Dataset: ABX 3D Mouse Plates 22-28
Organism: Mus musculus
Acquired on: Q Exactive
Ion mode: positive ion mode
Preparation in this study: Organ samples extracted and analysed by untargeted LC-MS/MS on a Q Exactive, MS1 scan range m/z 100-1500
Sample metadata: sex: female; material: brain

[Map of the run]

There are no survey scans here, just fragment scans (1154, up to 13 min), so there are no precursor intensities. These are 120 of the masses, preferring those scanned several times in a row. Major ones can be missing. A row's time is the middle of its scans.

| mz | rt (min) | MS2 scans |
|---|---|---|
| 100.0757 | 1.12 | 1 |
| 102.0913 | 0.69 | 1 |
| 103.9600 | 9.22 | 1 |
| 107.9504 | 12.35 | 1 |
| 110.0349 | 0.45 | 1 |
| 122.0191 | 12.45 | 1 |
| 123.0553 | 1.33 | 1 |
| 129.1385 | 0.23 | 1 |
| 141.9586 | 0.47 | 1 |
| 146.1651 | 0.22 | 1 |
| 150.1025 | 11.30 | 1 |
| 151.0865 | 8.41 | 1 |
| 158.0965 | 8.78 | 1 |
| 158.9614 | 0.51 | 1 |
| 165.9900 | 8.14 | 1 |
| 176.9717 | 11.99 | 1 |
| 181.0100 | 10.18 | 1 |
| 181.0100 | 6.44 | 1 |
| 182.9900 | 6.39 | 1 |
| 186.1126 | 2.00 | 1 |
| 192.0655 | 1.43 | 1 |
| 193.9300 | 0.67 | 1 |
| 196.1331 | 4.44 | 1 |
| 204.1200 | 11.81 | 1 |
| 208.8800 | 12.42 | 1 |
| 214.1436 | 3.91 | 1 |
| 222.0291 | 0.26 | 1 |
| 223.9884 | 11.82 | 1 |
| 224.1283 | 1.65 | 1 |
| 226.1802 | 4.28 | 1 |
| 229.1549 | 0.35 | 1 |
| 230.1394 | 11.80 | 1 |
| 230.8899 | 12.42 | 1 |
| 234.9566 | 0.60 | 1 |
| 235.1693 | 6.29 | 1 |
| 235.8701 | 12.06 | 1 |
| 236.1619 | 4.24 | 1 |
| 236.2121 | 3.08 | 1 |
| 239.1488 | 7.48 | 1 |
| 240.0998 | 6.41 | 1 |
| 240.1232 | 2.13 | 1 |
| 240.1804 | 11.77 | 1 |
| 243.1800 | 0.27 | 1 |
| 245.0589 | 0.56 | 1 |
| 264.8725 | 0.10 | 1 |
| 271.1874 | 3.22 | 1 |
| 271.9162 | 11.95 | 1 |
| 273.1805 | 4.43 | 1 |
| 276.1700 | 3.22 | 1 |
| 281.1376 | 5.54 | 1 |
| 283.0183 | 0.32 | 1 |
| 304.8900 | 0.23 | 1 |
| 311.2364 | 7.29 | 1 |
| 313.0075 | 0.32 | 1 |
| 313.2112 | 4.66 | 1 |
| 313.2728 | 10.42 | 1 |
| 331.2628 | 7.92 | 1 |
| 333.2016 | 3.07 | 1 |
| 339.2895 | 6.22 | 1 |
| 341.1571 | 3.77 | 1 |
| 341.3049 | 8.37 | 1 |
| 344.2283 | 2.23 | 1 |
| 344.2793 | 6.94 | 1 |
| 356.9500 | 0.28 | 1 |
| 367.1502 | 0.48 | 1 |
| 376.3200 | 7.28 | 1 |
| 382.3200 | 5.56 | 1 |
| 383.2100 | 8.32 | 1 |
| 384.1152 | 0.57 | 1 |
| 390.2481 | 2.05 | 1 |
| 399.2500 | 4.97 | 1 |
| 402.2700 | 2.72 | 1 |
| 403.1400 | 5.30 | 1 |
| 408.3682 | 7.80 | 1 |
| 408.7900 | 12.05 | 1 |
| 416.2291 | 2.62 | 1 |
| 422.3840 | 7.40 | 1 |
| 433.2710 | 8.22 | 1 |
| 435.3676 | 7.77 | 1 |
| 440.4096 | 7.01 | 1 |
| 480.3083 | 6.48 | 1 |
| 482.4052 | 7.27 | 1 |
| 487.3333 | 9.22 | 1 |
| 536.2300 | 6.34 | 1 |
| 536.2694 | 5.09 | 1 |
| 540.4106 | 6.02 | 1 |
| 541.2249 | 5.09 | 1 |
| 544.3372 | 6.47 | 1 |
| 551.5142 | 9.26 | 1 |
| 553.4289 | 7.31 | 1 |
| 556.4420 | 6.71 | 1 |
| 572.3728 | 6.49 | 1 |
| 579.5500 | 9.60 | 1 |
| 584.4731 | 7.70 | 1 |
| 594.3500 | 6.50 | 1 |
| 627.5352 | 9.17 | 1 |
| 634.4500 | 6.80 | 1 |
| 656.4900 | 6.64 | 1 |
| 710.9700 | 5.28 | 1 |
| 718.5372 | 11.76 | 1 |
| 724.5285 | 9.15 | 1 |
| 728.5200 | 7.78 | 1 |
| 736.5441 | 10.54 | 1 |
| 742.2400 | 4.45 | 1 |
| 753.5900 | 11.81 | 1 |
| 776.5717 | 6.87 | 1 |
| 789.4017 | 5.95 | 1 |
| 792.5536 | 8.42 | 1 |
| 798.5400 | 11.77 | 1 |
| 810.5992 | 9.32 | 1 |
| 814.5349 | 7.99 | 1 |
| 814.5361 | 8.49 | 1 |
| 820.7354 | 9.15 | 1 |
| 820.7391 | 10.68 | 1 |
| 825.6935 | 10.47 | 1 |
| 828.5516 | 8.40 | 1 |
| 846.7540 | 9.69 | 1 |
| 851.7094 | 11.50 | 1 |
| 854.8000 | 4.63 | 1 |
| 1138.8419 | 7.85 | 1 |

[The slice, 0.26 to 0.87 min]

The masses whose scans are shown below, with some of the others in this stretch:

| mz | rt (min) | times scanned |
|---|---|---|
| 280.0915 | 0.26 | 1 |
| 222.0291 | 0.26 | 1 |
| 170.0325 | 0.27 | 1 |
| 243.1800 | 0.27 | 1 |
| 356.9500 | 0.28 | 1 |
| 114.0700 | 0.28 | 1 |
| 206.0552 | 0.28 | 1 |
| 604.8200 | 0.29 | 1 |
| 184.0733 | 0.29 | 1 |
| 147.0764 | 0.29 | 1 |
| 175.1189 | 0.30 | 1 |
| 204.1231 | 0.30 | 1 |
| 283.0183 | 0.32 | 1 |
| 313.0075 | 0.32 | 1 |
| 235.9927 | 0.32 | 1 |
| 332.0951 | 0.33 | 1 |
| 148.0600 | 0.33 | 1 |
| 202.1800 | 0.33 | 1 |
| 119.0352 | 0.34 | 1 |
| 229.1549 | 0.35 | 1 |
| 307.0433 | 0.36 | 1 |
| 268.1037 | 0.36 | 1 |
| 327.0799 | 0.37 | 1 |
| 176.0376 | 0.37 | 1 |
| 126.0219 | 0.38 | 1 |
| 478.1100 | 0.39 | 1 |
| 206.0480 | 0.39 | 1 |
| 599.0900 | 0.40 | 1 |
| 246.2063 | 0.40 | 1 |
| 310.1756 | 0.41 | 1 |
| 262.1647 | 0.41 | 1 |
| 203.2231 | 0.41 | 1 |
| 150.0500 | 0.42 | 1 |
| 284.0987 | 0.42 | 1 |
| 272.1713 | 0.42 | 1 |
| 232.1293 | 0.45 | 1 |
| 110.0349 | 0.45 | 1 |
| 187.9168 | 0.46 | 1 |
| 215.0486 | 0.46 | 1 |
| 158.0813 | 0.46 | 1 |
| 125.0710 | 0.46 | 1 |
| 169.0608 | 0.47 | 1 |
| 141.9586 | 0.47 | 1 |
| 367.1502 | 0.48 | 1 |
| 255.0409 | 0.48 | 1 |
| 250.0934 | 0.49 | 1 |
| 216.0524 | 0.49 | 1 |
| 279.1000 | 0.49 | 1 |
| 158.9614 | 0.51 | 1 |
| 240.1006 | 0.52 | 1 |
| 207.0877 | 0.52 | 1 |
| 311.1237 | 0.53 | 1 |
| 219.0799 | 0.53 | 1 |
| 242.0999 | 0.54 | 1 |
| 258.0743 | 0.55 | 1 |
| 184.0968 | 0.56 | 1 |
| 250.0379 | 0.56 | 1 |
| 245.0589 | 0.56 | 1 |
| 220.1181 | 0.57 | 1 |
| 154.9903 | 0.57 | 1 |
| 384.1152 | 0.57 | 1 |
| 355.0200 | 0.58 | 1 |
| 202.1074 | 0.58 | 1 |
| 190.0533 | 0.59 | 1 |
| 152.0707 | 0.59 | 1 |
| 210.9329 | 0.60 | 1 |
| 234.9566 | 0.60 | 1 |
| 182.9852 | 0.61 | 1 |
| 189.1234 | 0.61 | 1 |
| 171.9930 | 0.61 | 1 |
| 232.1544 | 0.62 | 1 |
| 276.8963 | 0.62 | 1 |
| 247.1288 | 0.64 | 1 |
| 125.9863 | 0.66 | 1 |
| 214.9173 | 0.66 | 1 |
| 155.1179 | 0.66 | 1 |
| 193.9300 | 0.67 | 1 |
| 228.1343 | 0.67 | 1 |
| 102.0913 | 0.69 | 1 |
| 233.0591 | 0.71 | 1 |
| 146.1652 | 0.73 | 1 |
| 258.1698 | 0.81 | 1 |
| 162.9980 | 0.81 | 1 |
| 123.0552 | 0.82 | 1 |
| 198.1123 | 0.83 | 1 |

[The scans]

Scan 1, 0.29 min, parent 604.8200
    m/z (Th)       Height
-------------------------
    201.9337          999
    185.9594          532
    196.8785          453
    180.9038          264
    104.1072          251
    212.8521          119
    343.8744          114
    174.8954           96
Likely inorganic or metal-containing ion.

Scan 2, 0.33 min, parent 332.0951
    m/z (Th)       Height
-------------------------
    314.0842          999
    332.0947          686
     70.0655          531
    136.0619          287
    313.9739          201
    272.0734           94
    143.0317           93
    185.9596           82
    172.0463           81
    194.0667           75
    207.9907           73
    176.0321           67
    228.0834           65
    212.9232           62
The ion is C11H19NNaO9+.
Structure candidates for C11H19NO9 [M+Na]+, most likely first: N-acetylneuraminate, CC(=O)NC1C(O)CC(O)(C(=O)O)OC1C(O)C(O)CO 0.23; Aceneuramic acid, CC(=O)NC(C(O)CC(=O)C(=O)O)C(O)C(O)C(O)CO 0.09; CC(=O)NC1CC(O)(C(=O)O)OC(C(O)C(O)CO)C1O 0.03; none of these 0.65
Peak formulas, by exact mass: 70.0655 = C4H8N+; 143.0317 = C4H8NaO4+; 194.0667 = C6H12NO6+; 228.0834 = C8H15NNaO5+; 272.0734 = C9H15NNaO7+; 314.0842 = C11H17NNaO8+; 332.0947 = precursor

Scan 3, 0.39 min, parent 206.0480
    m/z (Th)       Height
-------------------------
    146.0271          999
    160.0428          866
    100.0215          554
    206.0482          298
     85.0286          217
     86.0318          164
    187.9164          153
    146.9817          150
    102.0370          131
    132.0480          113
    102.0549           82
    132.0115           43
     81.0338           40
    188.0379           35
Ion C7H12NO4S+, likely [M+H]+ of C7H11NO4S; structure open. Class: Carboxylic acids and derivatives.
Structure candidates for C7H11NO4S [M+H]+, most likely first: COC(=O)C1CSCC(C(=O)O)N1 (in silico) 0.13; 2-methoxycarbonyl-1,3-thiazinane-4-carboxylic acid, COC(=O)C1NC(C(=O)O)CCS1 0.05; none of these 0.82
Peak formulas, by exact mass: 85.0286 = C4H5O2+; 100.0215 = C4H6NS+; 102.0370 = C4H8NS+; 102.0549 = C4H8NO2+; 132.0115 = C4H6NO2S+; 132.0480 = C5H10NOS+; 146.0271 = C5H8NO2S+; 160.0428 = C6H10NO2S+; 206.0482 = precursor

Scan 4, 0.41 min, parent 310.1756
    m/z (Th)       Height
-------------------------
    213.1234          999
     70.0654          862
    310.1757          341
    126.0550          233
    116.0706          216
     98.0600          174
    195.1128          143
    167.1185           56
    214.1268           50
[M+H]+ of C15H23N3O4; probably Pro-Pro-Pro, O=C(O)C1CCCN1C(=O)C1CCCN1C(=O)C1CCCN1 or a near isomer. Class: Polypeptides.
Peak formulas, by exact mass: 70.0654 = C4H8N+; 98.0600 = C5H8NO+; 116.0706 = C5H10NO2+; 126.0550 = C6H8NO2+; 167.1185 = C9H15N2O+; 195.1128 = C10H15N2O2+; 213.1234 = C10H17N2O3+; 310.1757 = precursor

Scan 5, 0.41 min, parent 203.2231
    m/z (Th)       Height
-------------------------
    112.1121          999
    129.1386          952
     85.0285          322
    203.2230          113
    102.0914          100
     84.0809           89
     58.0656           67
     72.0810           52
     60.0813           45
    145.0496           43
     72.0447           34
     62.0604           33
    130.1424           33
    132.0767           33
Best structure, with high confidence: Spermine, NCCCNCCCCNCCCN (C10H26N4, [M+H]+). Some main peaks are unassigned, so the spectrum may be mixed.

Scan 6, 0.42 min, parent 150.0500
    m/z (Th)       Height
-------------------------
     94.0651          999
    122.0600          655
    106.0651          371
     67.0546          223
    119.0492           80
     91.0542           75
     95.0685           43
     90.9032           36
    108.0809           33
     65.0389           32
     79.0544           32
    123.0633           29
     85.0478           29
Low-mass fragments fit 91.0542 C7H7+.

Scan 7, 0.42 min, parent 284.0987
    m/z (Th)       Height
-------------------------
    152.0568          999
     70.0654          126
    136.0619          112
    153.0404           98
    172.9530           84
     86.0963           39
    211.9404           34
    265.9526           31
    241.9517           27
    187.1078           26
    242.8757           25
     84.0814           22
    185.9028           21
[M+H]+ of C10H13N5O5; best candidate, uncertain: Guanosine, Nc1nc2c(ncn2C2OC(CO)C(O)C2O)c(=O)[nH]1. Class: Purine nucleosides.
Structure candidates for C10H13N5O5 [M+H]+, most likely first: Guanosine, Nc1nc2c(ncn2C2OC(CO)C(O)C2O)c(=O)[nH]1 0.65; none of these 0.35
Peak formulas, by exact mass: 70.0654 = C4H8N+; 136.0619 = C5H6N5+; 152.0568 = C5H6N5O+; 153.0404 = C5H5N4O2+

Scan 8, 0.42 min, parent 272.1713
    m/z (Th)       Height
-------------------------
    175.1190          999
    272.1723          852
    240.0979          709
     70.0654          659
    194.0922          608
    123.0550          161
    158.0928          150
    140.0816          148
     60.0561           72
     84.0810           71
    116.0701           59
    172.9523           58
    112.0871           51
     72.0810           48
Ion C11H22N5O3+, likely [M+H]+ of C11H21N5O3; structure open. Class: Carboxylic acids and derivatives.
Structure candidates for C11H21N5O3 [M+H]+, most likely first: Prolylarginine, N=C(N)NCCCC(NC(=O)C1CCCN1)C(=O)O 0.06; NC(N)=NCCCC(N)C(=O)N1CCCC1C(=O)O 0.05; none of these 0.89
Peak formulas, by exact mass: 70.0654 = C4H8N+; 72.0810 = C4H10N+; 84.0810 = C5H10N+; 112.0871 = C5H10N3+; 116.0701 = C5H10NO2+; 123.0550 = C6H7N2O+; 140.0816 = C6H10N3O+; 158.0928 = C6H12N3O2+; 175.1190 = C6H15N4O2+; 194.0922 = C9H12N3O2+; 272.1723 = precursor

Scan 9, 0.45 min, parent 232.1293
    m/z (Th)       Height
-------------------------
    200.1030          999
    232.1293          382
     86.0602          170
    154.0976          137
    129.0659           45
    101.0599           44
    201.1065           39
Ion C9H18N3O4+, likely [M+H]+ of C9H17N3O4; structure open. Class: Carboxylic acids and derivatives. This scan alone may not settle the call.
Peak formulas, by exact mass: 86.0602 = C4H8NO+; 101.0599 = C5H9O2+; 129.0659 = C5H9N2O2+; 154.0976 = C7H12N3O+; 200.1030 = C8H14N3O3+; 232.1293 = precursor

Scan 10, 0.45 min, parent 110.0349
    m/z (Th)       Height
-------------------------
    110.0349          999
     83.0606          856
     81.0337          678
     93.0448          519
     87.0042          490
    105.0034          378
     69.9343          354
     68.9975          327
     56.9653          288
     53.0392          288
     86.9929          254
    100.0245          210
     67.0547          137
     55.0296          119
The ion is C4H4N3O+. May be an in-source fragment. Some main peaks are unassigned, so the spectrum may be mixed.

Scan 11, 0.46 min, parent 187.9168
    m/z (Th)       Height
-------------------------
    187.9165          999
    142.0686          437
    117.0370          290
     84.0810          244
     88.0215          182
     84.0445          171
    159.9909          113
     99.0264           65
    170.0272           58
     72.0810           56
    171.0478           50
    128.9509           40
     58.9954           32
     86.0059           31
Unknown.

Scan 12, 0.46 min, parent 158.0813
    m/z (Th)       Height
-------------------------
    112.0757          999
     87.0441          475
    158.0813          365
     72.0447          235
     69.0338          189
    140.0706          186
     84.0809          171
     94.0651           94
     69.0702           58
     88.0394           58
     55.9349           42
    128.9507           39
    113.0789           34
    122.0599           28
The ion is C7H12NO3+.
Peak formulas, by exact mass: 69.0338 = C4H5O+; 69.0702 = C5H9+; 72.0447 = C3H6NO+; 84.0809 = C5H10N+; 87.0441 = C4H7O2+; 88.0394 = C3H6NO2+; 94.0651 = C6H8N+; 112.0757 = C6H10NO+; 140.0706 = C7H10NO2+; 158.0813 = precursor

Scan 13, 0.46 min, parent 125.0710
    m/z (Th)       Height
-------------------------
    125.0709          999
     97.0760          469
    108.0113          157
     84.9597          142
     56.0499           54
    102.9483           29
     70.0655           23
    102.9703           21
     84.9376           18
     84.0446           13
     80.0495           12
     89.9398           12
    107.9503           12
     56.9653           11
Ion C6H9N2O+, likely [M+H]+ of C6H8N2O; structure open.
Peak formulas, by exact mass: 56.0499 = C3H6N+; 70.0655 = C4H8N+; 97.0760 = C5H9N2+; 125.0709 = precursor

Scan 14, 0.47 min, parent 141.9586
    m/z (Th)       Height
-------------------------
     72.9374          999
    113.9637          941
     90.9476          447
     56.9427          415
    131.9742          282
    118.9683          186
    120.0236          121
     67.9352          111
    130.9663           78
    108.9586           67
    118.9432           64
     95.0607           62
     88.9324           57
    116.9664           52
Likely inorganic or metal-containing ion.

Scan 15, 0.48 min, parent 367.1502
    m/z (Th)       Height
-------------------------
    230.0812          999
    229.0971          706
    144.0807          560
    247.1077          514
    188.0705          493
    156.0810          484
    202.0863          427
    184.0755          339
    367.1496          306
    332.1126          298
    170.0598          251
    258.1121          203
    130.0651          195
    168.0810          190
Precursor loses H2O + NH3 to 332.1126. Ranked ion formulas (unconfirmed): C17H23N2O7+, score 0.92. The first would be C17H22N2O7 as [M+H]+. Assuming C17H23N2O7+: assigned ions: 332.1126 C17H18NO6+, 258.1121 C15H16NO3+, 247.1077 C13H15N2O3+, 230.0812 C13H12NO3+, 229.0971 C13H13N2O2+, 202.0863 C12H12NO2+, 188.0705 C11H10NO2+, 184.0755 C12H10NO+, 170.0598 C11H8NO+, 168.0810 C12H10N+, 156.0810 C11H10N+, 144.0807 C10H10N+, 130.0651 C9H8N+.

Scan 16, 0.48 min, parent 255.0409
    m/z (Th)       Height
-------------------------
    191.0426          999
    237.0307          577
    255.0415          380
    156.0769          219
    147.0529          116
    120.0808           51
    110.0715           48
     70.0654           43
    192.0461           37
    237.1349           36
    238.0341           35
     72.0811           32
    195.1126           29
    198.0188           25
Ion formula probably C8H12N2NaO4S+.
Peak formulas, by exact mass: 70.0654 = C4H8N+; 120.0808 = C8H10N+; 147.0529 = C6H8N2NaO+; 191.0426 = C7H8N2NaO3+; 237.0307 = C8H10N2NaO3S+; 255.0415 = precursor

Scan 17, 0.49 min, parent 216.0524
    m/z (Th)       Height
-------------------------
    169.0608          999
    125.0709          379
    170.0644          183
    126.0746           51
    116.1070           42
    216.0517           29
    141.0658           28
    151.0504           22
Ion formula probably C8H11N2O3S+. What was isolated is the M+1 isotope of that ion.

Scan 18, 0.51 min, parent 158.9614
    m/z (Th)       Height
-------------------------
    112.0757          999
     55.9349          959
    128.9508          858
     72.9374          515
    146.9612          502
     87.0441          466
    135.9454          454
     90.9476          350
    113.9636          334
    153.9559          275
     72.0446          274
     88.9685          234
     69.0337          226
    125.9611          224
Likely salt cluster ion.

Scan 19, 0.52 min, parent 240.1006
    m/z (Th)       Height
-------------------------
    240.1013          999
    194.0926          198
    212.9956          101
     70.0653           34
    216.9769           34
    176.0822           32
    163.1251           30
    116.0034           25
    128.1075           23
Low-mass fragments fit 128.1075 C7H14NO+, 70.0653 C4H8N+. Possible markers: 70.0653 (proline immonium).

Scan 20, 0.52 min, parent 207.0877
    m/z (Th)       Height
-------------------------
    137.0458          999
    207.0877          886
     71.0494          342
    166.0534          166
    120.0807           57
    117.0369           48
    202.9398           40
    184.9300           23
Ion C9H11N4O2+, likely [M+H]+ of C9H10N4O2; structure open. Class: Imidazopyrimidines.
Structure candidates for C9H10N4O2 [M+H]+, most likely first: CC(=O)CCn1cnc2c(=O)[nH]cnc21 (in silico) 0.10; CC(=O)CCn1cnc2nc[nH]c(=O)c21 (in silico) 0.07; 9-[(Z)-4-hydroxybut-2-enyl]-1H-purin-6-one, O=c1[nH]cnc2c1ncn2CC=CCO 0.03; none of these 0.80
Peak formulas, by exact mass: 71.0494 = C4H7O+; 120.0807 = C8H10N+; 137.0458 = C5H5N4O+; 207.0877 = precursor

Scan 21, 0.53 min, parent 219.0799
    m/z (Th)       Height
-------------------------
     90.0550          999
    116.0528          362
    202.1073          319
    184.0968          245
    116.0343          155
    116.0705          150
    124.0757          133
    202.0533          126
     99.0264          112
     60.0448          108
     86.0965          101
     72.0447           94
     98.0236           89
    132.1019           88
Ion C8H15N2O3S+, likely [M+H]+ of C8H14N2O3S; structure open. Class: Carboxylic acids and derivatives. This scan alone may not settle the call.
Peak formulas, by exact mass: 60.0448 = C2H6NO+; 72.0447 = C3H6NO+; 86.0965 = C5H12N+; 90.0550 = C3H8NO2+; 98.0236 = C4H4NO2+; 99.0264 = C5H7S+; 116.0343 = C4H6NO3+; 116.0528 = C5H10NS+; 116.0705 = C5H10NO2+; 124.0757 = C7H10NO+; 132.1019 = C6H14NO2+; 202.0533 = C8H12NO3S+

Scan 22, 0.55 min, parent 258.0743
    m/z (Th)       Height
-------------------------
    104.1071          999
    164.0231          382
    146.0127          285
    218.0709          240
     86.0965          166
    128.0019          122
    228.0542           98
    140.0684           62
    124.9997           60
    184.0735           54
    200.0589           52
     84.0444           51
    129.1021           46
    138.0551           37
Low-mass fragments fit 104.1071 C5H14NO+, 86.0965 C5H12N+, 84.0444 C4H6NO+. Possible markers: 104.1071 (choline).

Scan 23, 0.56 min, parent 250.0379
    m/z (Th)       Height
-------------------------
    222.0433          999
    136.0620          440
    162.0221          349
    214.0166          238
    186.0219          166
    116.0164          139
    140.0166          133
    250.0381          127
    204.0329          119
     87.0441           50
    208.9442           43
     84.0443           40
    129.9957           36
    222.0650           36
Ion formula probably C8H12NO6S+.
Peak formulas, by exact mass: 84.0443 = C4H6NO+; 87.0441 = C4H7O2+; 116.0164 = C4H6NOS+; 140.0166 = C6H6NOS+; 162.0221 = C5H8NO3S+; 186.0219 = C7H8NO3S+; 204.0329 = C7H10NO4S+; 214.0166 = C8H8NO4S+; 222.0433 = C7H12NO5S+; 250.0381 = precursor

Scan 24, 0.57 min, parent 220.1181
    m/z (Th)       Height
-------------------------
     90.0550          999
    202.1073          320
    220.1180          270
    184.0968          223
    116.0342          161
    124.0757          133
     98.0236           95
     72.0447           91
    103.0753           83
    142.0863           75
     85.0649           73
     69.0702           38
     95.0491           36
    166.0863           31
Putatively pantothenic acid (C9H17NO5, [M+H]+): CC(C)(CO)C(O)C(=O)NCCC(=O)O No standard was run, so an isomer is possible. Compound class: Organic oxygen compounds / Organooxygen compounds.
Peak formulas, by exact mass: 69.0702 = C5H9+; 72.0447 = C3H6NO+; 85.0649 = C5H9O+; 90.0550 = C3H8NO2+; 95.0491 = C6H7O+; 98.0236 = C4H4NO2+; 103.0753 = C5H11O2+ from *C(O)C(C)(C)CO; 116.0342 = C4H6NO3+ from *C(=O)NCCC(=O)O; 124.0757 = C7H10NO+; 142.0863 = C7H12NO2+; 166.0863 = C9H12NO2+; 184.0968 = C9H14NO3+; 202.1073 = C9H16NO4+; 220.1180 = precursor

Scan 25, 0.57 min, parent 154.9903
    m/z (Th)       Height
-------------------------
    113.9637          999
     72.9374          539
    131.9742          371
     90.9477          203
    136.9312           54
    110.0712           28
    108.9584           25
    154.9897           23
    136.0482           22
Likely inorganic or metal-containing ion.

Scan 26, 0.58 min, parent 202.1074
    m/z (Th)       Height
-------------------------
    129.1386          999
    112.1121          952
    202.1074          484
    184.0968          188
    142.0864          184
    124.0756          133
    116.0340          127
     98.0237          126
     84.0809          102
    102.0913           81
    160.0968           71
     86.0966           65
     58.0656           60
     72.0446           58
Comes out with scan 24, and the two masses fit one molecule, C9H17NO5, as [M+H]+ there and [M+H-H2O]+ here. Likely pantothenic acid, CC(C)(CO)C(O)C(=O)NCCC(=O)O (C9H17NO5, [M+H-H2O]+). Class: Organooxygen compounds.
Structure candidates for C9H17NO5 [M+H-H2O]+, most likely first: pantothenic acid, CC(C)(CO)C(O)C(=O)NCCC(=O)O 0.83; none of these 0.17
Peak formulas, by exact mass: 58.0656 = C3H8N+; 72.0446 = C3H6NO+; 84.0809 = C5H10N+; 86.0966 = C5H12N+; 98.0237 = C4H4NO2+; 102.0913 = C5H12NO+; 112.1121 = C7H14N+; 116.0340 = C4H6NO3+ from *C(=O)NCCC(=O)O; 124.0756 = C7H10NO+; 142.0864 = C7H12NO2+; 160.0968 = C7H14NO3+; 184.0968 = C9H14NO3+; 202.1074 = precursor

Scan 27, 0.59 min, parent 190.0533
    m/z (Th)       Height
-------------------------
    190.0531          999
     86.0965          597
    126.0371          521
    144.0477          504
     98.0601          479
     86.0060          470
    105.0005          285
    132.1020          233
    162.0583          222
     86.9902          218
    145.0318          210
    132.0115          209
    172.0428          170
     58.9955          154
The ion is C7H12NO3S+. Class: Carboxylic acids and derivatives.
Peak formulas, by exact mass: 58.9955 = C2H3S+; 86.0060 = C3H4NS+; 86.0965 = C5H12N+; 86.9902 = C3H3OS+; 98.0601 = C5H8NO+; 105.0005 = C3H5O2S+; 126.0371 = C6H8NS+; 132.0115 = C4H6NO2S+; 144.0477 = C6H10NOS+; 145.0318 = C6H9O2S+; 162.0583 = C6H12NO2S+; 172.0428 = C7H10NO2S+; 190.0531 = precursor

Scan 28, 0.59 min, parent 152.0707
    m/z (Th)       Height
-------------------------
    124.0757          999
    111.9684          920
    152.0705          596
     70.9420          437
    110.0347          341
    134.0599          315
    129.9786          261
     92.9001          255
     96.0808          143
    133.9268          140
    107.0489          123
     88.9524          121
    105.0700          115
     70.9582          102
The ion is C8H10NO2+. This ion alone may not settle the call.

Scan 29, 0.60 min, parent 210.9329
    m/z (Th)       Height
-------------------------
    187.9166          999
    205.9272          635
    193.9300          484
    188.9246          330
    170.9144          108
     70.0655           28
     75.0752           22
Likely inorganic or metal-containing ion.

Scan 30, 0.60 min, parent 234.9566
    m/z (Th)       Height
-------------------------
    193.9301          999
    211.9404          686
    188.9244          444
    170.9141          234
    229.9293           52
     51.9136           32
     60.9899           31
Likely inorganic or metal-containing ion.

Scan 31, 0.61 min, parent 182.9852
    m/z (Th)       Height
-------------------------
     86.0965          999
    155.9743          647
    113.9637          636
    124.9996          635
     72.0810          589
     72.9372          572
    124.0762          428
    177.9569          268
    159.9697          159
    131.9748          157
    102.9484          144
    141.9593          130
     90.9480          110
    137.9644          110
Likely inorganic or metal-containing ion.

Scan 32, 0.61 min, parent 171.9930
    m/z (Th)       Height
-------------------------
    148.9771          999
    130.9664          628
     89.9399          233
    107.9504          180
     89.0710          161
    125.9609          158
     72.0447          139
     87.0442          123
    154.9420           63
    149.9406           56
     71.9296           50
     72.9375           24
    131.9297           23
Likely inorganic or metal-containing ion.

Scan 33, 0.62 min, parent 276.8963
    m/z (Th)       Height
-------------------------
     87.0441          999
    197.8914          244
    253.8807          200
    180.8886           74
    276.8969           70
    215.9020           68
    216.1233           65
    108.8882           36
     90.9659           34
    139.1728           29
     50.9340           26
Likely inorganic or metal-containing ion. This scan alone may not settle the call.

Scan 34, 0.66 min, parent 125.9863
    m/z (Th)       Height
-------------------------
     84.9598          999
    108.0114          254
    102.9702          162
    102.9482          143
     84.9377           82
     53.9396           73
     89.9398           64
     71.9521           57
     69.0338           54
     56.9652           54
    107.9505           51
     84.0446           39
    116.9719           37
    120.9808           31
Likely inorganic or metal-containing ion.

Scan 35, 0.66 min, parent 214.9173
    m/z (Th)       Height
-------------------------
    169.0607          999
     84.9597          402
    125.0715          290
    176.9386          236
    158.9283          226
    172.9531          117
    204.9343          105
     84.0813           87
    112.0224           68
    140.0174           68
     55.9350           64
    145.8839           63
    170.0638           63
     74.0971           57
Likely inorganic or metal-containing ion. This scan alone may not settle the call.

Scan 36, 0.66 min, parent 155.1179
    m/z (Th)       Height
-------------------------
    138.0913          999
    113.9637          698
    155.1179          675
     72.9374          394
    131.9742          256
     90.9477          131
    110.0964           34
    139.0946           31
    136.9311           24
Ion formula probably C8H15N2O+.

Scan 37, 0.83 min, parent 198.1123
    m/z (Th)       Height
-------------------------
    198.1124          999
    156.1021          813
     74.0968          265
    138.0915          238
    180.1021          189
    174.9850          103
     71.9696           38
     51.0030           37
The ion is C10H16NO3+.
Peak formulas, by exact mass: 74.0968 = C4H12N+; 138.0915 = C8H12NO+; 156.1021 = C8H14NO2+; 180.1021 = C10H14NO2+; 198.1124 = precursor

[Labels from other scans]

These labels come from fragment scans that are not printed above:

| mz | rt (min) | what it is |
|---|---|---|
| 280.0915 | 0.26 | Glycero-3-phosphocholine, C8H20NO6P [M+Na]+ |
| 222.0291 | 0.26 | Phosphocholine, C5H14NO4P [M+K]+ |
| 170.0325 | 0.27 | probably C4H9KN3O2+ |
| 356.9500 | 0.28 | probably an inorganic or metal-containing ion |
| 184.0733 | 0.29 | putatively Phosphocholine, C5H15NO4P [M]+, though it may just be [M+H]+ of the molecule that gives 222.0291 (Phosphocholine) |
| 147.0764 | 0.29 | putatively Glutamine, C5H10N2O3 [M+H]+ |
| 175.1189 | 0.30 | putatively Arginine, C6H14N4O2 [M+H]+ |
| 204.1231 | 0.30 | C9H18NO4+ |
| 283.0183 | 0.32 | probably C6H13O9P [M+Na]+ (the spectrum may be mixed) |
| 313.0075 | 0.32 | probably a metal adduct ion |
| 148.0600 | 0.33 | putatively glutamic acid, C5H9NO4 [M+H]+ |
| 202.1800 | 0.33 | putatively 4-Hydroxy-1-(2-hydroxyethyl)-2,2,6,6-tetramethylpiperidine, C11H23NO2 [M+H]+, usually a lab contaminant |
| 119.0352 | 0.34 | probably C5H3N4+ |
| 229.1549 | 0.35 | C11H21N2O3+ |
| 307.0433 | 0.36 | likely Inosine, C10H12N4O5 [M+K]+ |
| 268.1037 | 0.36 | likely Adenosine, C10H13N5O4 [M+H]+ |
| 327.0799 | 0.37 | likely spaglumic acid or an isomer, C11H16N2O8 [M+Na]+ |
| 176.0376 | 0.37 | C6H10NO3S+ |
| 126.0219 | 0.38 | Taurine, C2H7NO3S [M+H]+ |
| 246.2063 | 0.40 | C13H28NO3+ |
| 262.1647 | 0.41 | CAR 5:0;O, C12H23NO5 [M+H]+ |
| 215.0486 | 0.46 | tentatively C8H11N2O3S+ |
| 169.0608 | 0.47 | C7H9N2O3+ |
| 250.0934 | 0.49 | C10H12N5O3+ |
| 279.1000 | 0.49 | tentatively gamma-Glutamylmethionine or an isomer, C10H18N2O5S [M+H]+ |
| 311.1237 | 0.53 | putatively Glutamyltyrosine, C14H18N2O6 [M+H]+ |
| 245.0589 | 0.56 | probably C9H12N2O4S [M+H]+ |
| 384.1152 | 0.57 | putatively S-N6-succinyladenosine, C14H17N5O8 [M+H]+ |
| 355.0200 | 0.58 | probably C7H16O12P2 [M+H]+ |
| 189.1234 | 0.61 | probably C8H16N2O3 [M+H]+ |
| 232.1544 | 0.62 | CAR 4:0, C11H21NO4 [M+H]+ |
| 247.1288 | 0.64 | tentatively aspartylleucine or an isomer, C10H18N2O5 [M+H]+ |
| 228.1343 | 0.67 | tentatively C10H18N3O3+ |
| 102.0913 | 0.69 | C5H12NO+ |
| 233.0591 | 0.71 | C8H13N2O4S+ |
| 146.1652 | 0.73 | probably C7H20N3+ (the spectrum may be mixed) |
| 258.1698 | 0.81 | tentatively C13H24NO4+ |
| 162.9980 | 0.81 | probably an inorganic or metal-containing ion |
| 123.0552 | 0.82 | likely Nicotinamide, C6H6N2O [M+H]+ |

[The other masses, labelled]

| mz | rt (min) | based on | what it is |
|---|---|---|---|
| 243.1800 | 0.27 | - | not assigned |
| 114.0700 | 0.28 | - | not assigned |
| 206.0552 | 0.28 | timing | probably [M+Na]+ of the molecule that gives 222.0291 (Phosphocholine) |
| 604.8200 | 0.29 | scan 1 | probably an inorganic or metal-containing ion |
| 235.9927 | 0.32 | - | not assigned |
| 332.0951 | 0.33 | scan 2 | C11H19NNaO9+ |
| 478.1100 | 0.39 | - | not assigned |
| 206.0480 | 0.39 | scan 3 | probably C7H11NO4S [M+H]+ |
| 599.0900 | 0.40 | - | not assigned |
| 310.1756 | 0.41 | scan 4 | likely Pro-Pro-Pro or an isomer, C15H23N3O4 [M+H]+ |
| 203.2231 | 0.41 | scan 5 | likely Spermine, C10H26N4 [M+H]+ (the spectrum may be mixed) |
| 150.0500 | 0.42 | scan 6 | not assigned |
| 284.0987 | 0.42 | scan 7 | tentatively Guanosine, C10H13N5O5 [M+H]+ |
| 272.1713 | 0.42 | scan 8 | probably C11H21N5O3 [M+H]+ |
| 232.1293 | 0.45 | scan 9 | probably C9H17N3O4 [M+H]+ |
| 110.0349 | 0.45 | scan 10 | probably C4H4N3O+ (the spectrum may be mixed) |
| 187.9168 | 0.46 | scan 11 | not assigned |
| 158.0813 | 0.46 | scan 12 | C7H12NO3+ |
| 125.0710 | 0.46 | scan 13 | probably C6H8N2O [M+H]+ |
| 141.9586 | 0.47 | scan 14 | probably an inorganic or metal-containing ion |
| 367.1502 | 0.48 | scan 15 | not assigned |
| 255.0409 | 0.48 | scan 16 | tentatively C8H12N2NaO4S+ |
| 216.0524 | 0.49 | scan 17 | perhaps an isotope peak of C8H11N2O3S+ |
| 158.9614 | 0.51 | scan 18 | probably a salt cluster ion |
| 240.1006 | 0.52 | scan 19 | not assigned |
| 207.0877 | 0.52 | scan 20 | probably C9H10N4O2 [M+H]+ |
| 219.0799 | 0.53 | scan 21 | probably C8H14N2O3S [M+H]+ |
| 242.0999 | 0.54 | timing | probably [M+Na]+ of the molecule that gives 220.1181 (putatively pantothenic acid) |
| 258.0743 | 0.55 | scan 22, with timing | probably [M+K]+ of the molecule that gives 220.1181 (putatively pantothenic acid) |
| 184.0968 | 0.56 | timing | probably [M+H-2H2O]+ of the molecule that gives 220.1181 (putatively pantothenic acid) |
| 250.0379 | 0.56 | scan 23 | tentatively C8H12NO6S+ |
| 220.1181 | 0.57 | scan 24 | putatively pantothenic acid, C9H17NO5 [M+H]+ |
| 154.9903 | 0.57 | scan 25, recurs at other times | probably an inorganic or metal-containing ion (perhaps background, or a peak's tail) |
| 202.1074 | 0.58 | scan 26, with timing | probably [M+H-H2O]+ of the molecule that gives 220.1181 (putatively pantothenic acid) |
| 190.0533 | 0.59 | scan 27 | C7H12NO3S+ |
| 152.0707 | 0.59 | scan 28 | probably C8H10NO2+ |
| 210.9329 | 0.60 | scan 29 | probably an inorganic or metal-containing ion |
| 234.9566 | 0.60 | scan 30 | probably an inorganic or metal-containing ion |
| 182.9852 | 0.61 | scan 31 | probably an inorganic or metal-containing ion |
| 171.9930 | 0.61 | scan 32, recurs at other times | probably an inorganic or metal-containing ion (perhaps background, or a peak's tail) |
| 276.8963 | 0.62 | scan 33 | probably an inorganic or metal-containing ion |
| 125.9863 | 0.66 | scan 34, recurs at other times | probably an inorganic or metal-containing ion (perhaps background, or a peak's tail) |
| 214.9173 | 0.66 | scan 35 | probably an inorganic or metal-containing ion |
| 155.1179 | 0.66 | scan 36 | tentatively C8H15N2O+ |
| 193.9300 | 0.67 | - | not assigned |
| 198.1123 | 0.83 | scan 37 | C10H16NO3+ |

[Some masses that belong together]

- At 0.26 min, 2 masses probably come from one molecule, Phosphocholine (C5H14NO4P): 222.0291 [M+K]+ and 206.0552 [M+Na]+.
- At 0.57 min, 5 masses probably come from one molecule, putatively pantothenic acid (C9H17NO5): 220.1181 [M+H]+, 242.0999 [M+Na]+, 258.0743 [M+K]+, 202.1074 [M+H-H2O]+ and 184.0968 [M+H-2H2O]+.